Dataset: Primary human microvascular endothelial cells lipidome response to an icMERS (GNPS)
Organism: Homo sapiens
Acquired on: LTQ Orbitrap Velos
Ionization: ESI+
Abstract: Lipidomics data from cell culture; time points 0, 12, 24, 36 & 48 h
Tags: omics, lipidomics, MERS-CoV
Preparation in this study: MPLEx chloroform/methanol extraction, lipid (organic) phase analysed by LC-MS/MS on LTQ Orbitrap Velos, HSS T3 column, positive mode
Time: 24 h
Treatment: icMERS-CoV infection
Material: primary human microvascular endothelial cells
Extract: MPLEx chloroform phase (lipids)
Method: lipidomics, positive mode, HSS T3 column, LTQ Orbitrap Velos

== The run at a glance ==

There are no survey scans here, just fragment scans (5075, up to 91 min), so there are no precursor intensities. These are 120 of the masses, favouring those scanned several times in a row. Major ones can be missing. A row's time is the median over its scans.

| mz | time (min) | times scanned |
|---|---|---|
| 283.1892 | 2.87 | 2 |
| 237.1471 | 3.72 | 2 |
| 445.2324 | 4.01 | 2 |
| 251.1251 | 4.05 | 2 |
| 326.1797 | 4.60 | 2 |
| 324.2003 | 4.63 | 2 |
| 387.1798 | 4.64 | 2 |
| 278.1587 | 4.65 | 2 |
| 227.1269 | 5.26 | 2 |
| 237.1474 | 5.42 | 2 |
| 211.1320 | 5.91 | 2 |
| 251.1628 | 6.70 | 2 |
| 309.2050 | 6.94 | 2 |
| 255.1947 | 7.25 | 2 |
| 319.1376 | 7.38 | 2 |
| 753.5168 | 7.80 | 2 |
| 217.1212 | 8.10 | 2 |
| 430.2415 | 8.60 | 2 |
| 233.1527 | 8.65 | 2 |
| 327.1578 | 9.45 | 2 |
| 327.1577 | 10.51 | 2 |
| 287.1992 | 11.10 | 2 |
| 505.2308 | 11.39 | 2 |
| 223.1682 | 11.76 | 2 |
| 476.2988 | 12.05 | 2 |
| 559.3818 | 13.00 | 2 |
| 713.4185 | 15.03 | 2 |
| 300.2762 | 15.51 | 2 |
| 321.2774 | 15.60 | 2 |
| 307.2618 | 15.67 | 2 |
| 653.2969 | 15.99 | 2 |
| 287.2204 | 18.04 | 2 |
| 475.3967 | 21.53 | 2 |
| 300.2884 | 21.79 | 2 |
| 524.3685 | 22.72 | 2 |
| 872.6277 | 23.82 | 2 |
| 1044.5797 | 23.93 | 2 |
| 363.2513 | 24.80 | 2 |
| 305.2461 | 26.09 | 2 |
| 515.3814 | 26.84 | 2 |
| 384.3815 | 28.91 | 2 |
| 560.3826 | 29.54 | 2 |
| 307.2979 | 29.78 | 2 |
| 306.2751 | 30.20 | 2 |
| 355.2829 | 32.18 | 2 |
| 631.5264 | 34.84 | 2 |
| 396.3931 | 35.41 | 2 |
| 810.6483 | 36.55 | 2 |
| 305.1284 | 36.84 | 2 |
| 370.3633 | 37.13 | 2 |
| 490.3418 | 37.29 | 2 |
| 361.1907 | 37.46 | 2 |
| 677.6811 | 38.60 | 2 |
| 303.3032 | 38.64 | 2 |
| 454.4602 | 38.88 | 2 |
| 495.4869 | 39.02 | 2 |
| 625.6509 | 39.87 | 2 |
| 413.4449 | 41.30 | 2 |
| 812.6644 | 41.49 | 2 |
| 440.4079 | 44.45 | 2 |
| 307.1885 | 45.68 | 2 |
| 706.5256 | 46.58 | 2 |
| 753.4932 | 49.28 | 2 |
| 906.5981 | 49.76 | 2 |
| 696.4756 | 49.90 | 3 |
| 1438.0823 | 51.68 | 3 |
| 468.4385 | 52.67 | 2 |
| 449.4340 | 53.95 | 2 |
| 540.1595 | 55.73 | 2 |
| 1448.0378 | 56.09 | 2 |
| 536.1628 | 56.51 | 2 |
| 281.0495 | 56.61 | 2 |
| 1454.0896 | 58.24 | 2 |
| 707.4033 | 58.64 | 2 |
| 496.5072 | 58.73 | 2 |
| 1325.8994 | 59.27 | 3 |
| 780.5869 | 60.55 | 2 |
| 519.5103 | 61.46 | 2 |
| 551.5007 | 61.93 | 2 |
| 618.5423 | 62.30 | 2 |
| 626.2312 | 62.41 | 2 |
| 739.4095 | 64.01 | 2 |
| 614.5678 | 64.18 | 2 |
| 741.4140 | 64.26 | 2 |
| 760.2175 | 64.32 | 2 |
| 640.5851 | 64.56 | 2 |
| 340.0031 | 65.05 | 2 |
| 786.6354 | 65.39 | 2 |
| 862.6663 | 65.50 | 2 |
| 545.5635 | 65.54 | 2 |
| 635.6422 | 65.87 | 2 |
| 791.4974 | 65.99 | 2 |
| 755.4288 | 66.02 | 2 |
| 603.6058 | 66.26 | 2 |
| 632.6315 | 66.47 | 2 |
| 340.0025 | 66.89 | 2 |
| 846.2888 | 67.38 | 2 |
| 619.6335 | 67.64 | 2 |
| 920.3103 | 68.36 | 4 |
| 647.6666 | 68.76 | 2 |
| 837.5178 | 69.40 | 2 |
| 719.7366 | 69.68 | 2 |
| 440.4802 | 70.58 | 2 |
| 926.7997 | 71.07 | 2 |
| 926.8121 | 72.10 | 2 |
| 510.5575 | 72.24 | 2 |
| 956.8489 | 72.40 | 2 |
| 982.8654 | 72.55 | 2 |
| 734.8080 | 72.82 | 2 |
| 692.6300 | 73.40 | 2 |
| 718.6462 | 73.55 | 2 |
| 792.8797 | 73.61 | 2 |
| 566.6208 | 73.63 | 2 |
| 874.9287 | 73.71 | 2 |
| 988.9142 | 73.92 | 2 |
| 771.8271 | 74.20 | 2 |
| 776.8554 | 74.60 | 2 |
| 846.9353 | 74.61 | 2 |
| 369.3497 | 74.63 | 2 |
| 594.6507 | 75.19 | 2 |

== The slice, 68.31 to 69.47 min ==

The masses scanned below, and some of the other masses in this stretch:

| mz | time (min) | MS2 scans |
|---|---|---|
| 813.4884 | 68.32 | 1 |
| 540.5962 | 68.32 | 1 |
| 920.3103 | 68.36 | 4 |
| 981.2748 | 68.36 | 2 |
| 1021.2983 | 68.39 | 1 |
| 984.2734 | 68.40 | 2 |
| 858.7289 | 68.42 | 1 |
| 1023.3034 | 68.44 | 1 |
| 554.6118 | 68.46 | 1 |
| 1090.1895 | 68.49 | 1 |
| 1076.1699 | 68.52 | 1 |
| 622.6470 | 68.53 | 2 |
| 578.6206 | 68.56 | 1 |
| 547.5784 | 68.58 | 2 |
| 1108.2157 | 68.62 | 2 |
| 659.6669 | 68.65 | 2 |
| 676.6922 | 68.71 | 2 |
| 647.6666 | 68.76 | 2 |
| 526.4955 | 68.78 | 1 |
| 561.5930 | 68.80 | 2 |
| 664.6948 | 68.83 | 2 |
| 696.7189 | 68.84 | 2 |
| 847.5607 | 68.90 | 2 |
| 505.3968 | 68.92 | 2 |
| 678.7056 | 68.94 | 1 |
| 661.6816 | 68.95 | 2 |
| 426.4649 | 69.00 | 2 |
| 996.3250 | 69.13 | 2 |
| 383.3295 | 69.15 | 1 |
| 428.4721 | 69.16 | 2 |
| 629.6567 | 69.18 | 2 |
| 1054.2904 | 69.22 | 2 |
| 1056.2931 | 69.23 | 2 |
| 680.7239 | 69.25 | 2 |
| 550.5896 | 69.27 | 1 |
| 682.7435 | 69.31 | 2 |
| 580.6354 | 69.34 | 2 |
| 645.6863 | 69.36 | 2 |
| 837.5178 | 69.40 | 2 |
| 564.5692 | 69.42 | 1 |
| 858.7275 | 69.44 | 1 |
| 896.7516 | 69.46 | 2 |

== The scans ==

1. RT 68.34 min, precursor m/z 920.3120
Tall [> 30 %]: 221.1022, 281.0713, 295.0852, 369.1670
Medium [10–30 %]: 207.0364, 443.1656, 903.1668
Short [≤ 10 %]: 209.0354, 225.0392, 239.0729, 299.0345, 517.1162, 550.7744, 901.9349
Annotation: Likely siloxane background ion. A better scan would help confirm this. Estimated probability 0.93.

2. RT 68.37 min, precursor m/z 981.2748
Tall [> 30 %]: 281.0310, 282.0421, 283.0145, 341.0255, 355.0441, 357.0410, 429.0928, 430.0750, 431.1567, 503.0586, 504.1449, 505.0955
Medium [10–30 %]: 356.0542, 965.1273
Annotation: Likely siloxane background ion. A better scan would help confirm this. Estimated probability 0.93.

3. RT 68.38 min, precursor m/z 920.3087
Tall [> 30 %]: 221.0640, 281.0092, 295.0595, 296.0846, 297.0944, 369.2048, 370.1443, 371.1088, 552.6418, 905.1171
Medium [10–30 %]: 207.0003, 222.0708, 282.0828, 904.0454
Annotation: Likely siloxane background ion. A better scan would help confirm this. Estimated probability 0.93.

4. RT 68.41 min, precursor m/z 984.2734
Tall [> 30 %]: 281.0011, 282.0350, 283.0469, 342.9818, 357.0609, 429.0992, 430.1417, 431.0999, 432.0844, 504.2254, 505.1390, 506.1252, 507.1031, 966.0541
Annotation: Likely siloxane background ion. A better scan would help confirm this. Estimated probability 0.93.

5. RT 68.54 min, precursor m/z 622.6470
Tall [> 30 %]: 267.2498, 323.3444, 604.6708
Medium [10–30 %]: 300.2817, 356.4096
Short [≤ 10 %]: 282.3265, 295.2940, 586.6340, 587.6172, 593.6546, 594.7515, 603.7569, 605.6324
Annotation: Tentative composition C41H84NO2+. A better scan would help confirm this. Much of the strong signal is not assigned to this ion.

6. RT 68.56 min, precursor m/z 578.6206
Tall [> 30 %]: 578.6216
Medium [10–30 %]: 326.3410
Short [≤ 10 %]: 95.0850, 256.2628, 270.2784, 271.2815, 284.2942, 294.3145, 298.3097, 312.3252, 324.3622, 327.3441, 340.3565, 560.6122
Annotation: Likely formula C39H79NO ([M+H]+, ion C39H80NO+). Estimated probability 0.88.
Fragment ions: 95.0850: C7H11+; 256.2628: C16H34NO+; 270.2784: C17H36NO+; 284.2942: C18H38NO+; 294.3145: C20H40N+; 298.3097: C19H40NO+; 312.3252: C20H42NO+; 324.3622: C22H46N+; 326.3410: C21H44NO+; 340.3565: C22H46NO+; 560.6122: C39H78N+ (H2O lost); 578.6216: C39H80NO+ (precursor)
Candidates for C39H79NO [M+H]+, with the chance of each: nonatriacontanamide, CCCCCCCCCCCCCCCCCCCCCCCCCCCCCCCCCCCCCCC(N)=O: 0.09; N-octadecylhenicosanamide, CCCCCCCCCCCCCCCCCCCCC(=O)NCCCCCCCCCCCCCCCCCC: 0.06; CCCCCCCCCCCCCCCCCCCCCC(=O)NCCCCCCCCCCCCCCCCC (in silico): 0.04; CCCCCCCCCCCCCCCCCCCNC(=O)CCCCCCCCCCCCCCCCCCC (in silico): 0.04; not listed: 0.77

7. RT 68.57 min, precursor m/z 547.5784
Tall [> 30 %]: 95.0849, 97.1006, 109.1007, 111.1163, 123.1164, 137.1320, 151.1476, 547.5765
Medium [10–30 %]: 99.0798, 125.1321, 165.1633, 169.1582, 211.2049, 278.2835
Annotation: Tentative composition C38H75O+. Estimated probability 0.62.
Fragment ions: 95.0849: C7H11+; 97.1006: C7H13+; 99.0798: C6H11O+; 109.1007: C8H13+; 111.1163: C8H15+; 123.1164: C9H15+; 125.1321: C9H17+; 137.1320: C10H17+; 151.1476: C11H19+; 165.1633: C12H21+; 169.1582: C11H21O+; 211.2049: C14H27O+; 547.5765: C38H75O+ (precursor)

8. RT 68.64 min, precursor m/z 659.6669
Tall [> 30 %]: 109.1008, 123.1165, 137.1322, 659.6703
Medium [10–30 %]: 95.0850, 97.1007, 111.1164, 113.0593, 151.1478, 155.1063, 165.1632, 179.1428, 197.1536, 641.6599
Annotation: Tentative composition C45H87O2+. Another ion of the same compound would help confirm this. Estimated probability 0.67.
Fragment ions: 95.0850: C7H11+; 97.1007: C7H13+; 109.1008: C8H13+; 111.1164: C8H15+; 113.0593: C6H9O2+; 123.1165: C9H15+; 137.1322: C10H17+; 151.1478: C11H19+; 155.1063: C9H15O2+; 165.1632: C12H21+; 179.1428: C12H19O+; 197.1536: C12H21O2+; 641.6599: C45H85O+ (H2O lost); 659.6703: C45H87O2+ (precursor)

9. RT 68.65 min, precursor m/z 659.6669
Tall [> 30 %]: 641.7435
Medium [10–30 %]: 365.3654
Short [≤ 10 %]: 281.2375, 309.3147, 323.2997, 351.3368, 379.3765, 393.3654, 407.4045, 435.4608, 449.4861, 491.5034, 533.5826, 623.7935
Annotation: Tentative composition C45H87O2+. Another ion of the same compound would help confirm this. Much of the strong signal is not assigned to this ion.

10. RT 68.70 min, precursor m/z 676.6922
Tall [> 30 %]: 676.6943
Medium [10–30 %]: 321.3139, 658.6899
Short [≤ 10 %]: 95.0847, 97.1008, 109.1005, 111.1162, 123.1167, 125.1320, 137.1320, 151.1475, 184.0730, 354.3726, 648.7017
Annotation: Tentative composition C45H90NO2+. Estimated probability 0.51.
Fragment ions: 95.0847: C7H11+; 97.1008: C7H13+; 109.1005: C8H13+; 111.1162: C8H15+; 123.1167: C9H15+; 125.1320: C9H17+; 137.1320: C10H17+; 151.1475: C11H19+; 321.3139: C22H41O+; 354.3726: C23H48NO+; 648.7017: C44H90NO+ (CO lost); 676.6943: C45H90NO2+ (precursor)

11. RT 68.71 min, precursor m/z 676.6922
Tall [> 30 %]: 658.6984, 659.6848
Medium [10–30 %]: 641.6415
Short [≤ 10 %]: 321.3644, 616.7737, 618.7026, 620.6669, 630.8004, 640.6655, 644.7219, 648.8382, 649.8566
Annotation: Tentative composition C45H90NO2+. Much of the strong signal is not assigned to this ion.

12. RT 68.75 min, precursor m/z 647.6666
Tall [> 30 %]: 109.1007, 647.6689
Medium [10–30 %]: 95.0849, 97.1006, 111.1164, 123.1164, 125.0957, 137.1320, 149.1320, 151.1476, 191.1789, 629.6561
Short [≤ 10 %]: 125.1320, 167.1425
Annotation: Likely formula C44H86O2 ([M+H]+, ion C44H87O2+). Estimated probability 0.81.
Fragment ions: 95.0849: C7H11+; 97.1006: C7H13+; 109.1007: C8H13+; 111.1164: C8H15+; 123.1164: C9H15+; 125.0957: C8H13O+; 125.1320: C9H17+; 137.1320: C10H17+; 149.1320: C11H17+; 151.1476: C11H19+; 167.1425: C11H19O+; 191.1789: C14H23+; 629.6561: C44H85O+ (H2O lost); 647.6689: C44H87O2+ (precursor)

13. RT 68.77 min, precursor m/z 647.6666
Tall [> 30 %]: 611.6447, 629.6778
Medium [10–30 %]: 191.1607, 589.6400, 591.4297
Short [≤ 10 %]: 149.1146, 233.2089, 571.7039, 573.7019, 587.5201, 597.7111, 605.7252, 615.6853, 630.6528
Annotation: Tentative composition C44H87O2+. A better scan would help confirm this. Much of the strong signal is not assigned to this ion.

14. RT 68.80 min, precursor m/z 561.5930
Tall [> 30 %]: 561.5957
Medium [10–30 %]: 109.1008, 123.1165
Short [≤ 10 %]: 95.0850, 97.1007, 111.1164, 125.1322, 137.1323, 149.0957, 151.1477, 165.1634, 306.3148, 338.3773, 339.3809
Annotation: Tentative composition C39H77O+. Estimated probability 0.57.
Fragment ions: 95.0850: C7H11+; 97.1007: C7H13+; 109.1008: C8H13+; 111.1164: C8H15+; 123.1165: C9H15+; 125.1322: C9H17+; 137.1323: C10H17+; 151.1477: C11H19+; 165.1634: C12H21+; 561.5957: C39H77O+ (precursor)
Candidates for C39H76O [M+H]+, with the chance of each: nonatriacont-30-en-2-one, CCCCCCCCC=CCCCCCCCCCCCCCCCCCCCCCCCCCCCC(C)=O: 0.35; not listed: 0.65

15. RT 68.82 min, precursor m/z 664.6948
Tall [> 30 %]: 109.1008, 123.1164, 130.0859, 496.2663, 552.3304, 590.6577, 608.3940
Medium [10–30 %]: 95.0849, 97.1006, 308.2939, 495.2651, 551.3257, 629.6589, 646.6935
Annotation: Appears at about the same time as scan 12, and the two masses fit one molecule, C44H86O2, as [M+H]+ there and [M+NH4]+ here. The ion is then C44H90NO2+.
Fragment ions: 95.0849: C7H11+; 97.1006: C7H13+; 109.1008: C8H13+; 123.1164: C9H15+; 130.0859: C6H12NO2+; 308.2939: C20H38NO+; 590.6577: C41H84N+ (C3H6O2 lost); 629.6589: C44H85O+ (H2O + NH3 lost)

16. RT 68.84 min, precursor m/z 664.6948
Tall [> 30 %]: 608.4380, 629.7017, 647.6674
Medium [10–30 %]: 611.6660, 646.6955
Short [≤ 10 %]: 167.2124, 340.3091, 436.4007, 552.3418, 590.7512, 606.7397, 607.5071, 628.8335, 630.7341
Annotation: Comes out with scan 12, and together they fit one molecule, C44H86O2, as [M+H]+ there and [M+NH4]+ here. So this ion is probably C44H90NO2+.

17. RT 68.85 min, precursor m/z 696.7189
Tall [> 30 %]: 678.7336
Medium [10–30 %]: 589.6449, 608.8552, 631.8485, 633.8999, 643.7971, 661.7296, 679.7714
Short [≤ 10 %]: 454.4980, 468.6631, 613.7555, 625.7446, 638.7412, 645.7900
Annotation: Likely inorganic or metal-containing ion. Estimated probability 0.65.

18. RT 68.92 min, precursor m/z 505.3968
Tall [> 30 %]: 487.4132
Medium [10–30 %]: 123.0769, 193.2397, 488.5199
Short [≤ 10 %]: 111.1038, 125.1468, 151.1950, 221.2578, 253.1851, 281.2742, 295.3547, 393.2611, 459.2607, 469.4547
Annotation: Tentative composition C30H53N2O4+. A better scan would help confirm this.

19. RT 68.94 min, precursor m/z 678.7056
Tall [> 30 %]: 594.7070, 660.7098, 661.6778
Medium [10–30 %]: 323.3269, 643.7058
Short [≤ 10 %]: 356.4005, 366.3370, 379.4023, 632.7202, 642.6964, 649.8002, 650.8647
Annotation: Likely inorganic or metal-containing ion. Estimated probability 0.80.

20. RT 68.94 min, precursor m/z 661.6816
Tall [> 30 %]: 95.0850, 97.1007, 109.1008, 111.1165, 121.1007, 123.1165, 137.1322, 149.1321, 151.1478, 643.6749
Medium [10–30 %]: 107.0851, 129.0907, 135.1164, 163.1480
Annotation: Precursor ion composition C45H89O2+; no structure assigned.
Fragment ions: 95.0850: C7H11+; 97.1007: C7H13+; 107.0851: C8H11+; 109.1008: C8H13+; 111.1165: C8H15+; 121.1007: C9H13+; 123.1165: C9H15+; 129.0907: C7H13O2+; 135.1164: C10H15+; 137.1322: C10H17+; 149.1321: C11H17+; 151.1478: C11H19+; 163.1480: C12H19+; 643.6749: C45H87O+ (H2O lost)

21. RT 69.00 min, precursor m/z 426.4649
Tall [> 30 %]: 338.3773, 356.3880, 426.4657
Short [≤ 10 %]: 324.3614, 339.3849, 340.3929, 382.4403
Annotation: Composition C28H60NO+; not identified further. Estimated probability 0.98. Likely class: Organonitrogen compounds.
Fragment ions: 338.3773: C23H48N+ (C5H12O lost); 340.3929: C23H50N+ (C5H10O lost); 356.3880: C23H50NO+ (C5H10 lost); 426.4657: C28H60NO+ (precursor)

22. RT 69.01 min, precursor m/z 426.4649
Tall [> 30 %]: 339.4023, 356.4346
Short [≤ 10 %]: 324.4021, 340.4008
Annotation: Composition C28H60NO+; not identified further. A better scan would help confirm this.

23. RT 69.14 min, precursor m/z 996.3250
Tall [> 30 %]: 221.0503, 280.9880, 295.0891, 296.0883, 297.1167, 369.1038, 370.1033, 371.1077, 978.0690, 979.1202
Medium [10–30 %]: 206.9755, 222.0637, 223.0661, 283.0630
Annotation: Likely siloxane background ion. A better scan would help confirm this. Estimated probability 0.93.

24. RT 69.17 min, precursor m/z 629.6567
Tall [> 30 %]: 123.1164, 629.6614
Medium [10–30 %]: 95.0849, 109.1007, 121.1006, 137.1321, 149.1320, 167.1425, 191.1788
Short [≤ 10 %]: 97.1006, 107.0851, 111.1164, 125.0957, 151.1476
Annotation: Formula candidates: C44H85O+ 0.80. Assuming C44H85O+: fragments: 191.1788 C14H23+, 167.1425 C11H19O+, 151.1476 C11H19+, 149.1320 C11H17+, 137.1321 C10H17+, 125.0957 C8H13O+, 123.1164 C9H15+, 121.1006 C9H13+, 111.1164 C8H15+, 109.1007 C8H13+, 107.0851 C8H11+, 97.1006 C7H13+, 95.0849 C7H11+. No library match.

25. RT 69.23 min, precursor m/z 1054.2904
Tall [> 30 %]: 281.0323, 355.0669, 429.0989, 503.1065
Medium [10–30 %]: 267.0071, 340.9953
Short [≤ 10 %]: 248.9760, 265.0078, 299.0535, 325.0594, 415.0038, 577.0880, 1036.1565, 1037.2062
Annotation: Likely siloxane background ion. A better scan would help confirm this. Estimated probability 0.93.

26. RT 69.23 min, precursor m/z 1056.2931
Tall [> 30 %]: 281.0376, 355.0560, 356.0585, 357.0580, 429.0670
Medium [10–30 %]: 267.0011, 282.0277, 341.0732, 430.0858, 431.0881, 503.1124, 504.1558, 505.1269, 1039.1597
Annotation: Likely siloxane background ion. A better scan would help confirm this. Estimated probability 0.93.

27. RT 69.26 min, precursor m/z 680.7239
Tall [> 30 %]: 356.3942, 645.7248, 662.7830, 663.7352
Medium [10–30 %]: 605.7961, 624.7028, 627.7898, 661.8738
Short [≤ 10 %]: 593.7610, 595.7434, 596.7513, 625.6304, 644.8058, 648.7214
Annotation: Likely inorganic or metal-containing ion. Estimated probability 0.65.

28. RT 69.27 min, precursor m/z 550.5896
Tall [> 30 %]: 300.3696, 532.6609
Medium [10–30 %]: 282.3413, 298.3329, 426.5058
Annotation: Tentative composition C37H76NO+. A better scan would help confirm this.

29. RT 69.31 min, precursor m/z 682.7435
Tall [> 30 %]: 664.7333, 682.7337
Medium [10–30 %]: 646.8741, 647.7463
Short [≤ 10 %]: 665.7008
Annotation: Likely inorganic or metal-containing ion. Estimated probability 0.80.

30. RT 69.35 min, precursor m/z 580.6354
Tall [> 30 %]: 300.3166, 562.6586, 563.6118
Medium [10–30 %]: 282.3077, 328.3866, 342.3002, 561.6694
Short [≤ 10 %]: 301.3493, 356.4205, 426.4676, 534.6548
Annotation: Composition C39H82NO+; not identified further. A better scan would help confirm this.

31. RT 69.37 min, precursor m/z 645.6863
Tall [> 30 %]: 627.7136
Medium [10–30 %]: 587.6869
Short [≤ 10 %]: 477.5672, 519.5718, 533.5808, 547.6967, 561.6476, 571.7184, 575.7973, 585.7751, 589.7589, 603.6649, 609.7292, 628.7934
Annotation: Likely inorganic or metal-containing ion. Estimated probability 0.65.

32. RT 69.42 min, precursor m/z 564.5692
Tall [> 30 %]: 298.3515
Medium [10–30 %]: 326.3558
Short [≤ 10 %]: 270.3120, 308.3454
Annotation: Tentative composition C37H74NO2+. Much of the strong signal is not assigned to this ion.

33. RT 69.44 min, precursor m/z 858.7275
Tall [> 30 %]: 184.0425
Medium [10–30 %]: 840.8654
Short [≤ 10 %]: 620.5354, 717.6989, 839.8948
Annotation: Tentative composition C50H101NO7P+. A better scan would help confirm this. Estimated probability 0.70.

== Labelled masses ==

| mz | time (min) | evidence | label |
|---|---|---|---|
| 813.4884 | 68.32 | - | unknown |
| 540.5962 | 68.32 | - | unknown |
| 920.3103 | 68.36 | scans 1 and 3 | probably a siloxane background ion |
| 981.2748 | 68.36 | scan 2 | probably a siloxane background ion |
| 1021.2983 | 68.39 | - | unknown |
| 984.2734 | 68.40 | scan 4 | probably a siloxane background ion |
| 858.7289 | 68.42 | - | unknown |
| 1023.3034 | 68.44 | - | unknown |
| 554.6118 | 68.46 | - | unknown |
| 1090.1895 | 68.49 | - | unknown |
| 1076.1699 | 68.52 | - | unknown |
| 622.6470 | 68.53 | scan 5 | tentatively C41H84NO2+ (the spectrum may be mixed) |
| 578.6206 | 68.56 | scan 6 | probably C39H79NO [M+H]+ |
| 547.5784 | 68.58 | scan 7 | tentatively C38H75O+ |
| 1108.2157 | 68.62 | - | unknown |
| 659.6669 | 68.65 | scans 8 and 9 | tentatively C45H87O2+ |
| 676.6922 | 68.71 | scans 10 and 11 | tentatively C45H90NO2+ |
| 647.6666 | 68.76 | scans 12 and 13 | probably C44H86O2 [M+H]+ |
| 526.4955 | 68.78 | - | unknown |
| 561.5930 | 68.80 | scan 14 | tentatively C39H77O+ |
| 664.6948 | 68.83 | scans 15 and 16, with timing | probably [M+NH4]+ of the molecule that gives 647.6666 (C44H86O2) |
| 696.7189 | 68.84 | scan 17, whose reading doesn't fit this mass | unknown |
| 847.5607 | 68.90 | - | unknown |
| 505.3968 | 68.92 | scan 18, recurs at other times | tentatively C30H53N2O4+ (perhaps background, or a peak's tail) |
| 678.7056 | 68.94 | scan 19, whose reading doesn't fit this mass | unknown |
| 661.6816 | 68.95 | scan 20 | C45H89O2+ |
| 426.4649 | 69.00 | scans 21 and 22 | C28H60NO+ |
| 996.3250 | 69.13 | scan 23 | probably a siloxane background ion |
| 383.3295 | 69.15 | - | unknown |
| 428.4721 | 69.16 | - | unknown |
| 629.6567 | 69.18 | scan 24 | unknown |
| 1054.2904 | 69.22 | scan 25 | probably a siloxane background ion |
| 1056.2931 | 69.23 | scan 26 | probably a siloxane background ion |
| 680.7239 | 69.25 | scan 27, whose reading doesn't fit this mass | unknown |
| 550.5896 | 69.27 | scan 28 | tentatively C37H76NO+ |
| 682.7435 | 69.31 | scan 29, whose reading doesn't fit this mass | unknown |
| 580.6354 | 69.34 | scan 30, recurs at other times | probably C39H82NO+ (perhaps background, or a peak's tail) |
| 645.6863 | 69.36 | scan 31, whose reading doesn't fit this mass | unknown |
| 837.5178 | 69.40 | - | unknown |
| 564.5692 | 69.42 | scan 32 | tentatively C37H74NO2+ (the spectrum may be mixed) |
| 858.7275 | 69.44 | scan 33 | tentatively C50H101NO7P+ |
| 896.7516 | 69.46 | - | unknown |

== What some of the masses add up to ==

- At 68.76 min, 2 masses probably come from one molecule, C44H86O2: 647.6666 [M+H]+ and 664.6948 [M+NH4]+.